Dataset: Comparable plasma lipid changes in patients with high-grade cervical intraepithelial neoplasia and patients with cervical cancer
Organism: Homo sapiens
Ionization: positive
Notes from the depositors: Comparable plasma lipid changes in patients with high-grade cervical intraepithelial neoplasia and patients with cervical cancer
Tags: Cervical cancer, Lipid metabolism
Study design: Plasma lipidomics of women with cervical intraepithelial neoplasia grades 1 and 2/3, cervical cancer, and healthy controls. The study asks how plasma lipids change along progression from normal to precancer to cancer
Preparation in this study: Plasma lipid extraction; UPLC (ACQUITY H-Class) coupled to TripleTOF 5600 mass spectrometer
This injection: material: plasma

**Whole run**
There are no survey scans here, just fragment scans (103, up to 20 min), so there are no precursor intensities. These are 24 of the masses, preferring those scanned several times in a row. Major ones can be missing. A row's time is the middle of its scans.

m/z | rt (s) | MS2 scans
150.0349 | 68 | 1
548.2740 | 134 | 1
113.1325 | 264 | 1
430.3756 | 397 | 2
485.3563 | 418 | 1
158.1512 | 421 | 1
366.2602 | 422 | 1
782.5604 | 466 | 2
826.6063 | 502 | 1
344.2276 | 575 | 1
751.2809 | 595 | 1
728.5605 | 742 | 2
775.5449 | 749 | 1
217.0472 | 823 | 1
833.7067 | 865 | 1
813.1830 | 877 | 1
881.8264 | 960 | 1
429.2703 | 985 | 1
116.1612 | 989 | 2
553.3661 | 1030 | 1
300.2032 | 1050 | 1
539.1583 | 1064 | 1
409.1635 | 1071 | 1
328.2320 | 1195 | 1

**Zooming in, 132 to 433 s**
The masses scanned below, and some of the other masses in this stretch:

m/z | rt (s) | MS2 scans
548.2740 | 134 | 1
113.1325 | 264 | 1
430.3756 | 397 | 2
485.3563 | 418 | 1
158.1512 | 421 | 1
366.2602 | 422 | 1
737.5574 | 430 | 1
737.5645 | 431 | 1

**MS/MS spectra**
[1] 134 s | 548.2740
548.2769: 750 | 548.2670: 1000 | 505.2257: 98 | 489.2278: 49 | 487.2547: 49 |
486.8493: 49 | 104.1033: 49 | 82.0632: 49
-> Tentative composition C27H44NNaO7P+. This ion alone may not settle the call.

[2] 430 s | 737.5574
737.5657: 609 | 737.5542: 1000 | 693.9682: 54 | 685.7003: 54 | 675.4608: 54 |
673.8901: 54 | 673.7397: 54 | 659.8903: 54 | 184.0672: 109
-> Tentative composition C42H78N2O6P+.

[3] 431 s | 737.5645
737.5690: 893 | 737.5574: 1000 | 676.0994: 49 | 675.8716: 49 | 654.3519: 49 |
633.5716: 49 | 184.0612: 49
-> Tentative composition C42H78N2O6P+. A better scan would help confirm this.

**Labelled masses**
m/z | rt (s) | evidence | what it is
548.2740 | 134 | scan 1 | tentatively C27H44NNaO7P+
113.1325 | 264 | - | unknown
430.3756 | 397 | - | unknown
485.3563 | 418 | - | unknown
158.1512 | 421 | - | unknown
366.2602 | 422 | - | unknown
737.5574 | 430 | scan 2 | tentatively C42H78N2O6P+
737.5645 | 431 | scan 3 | tentatively C42H78N2O6P+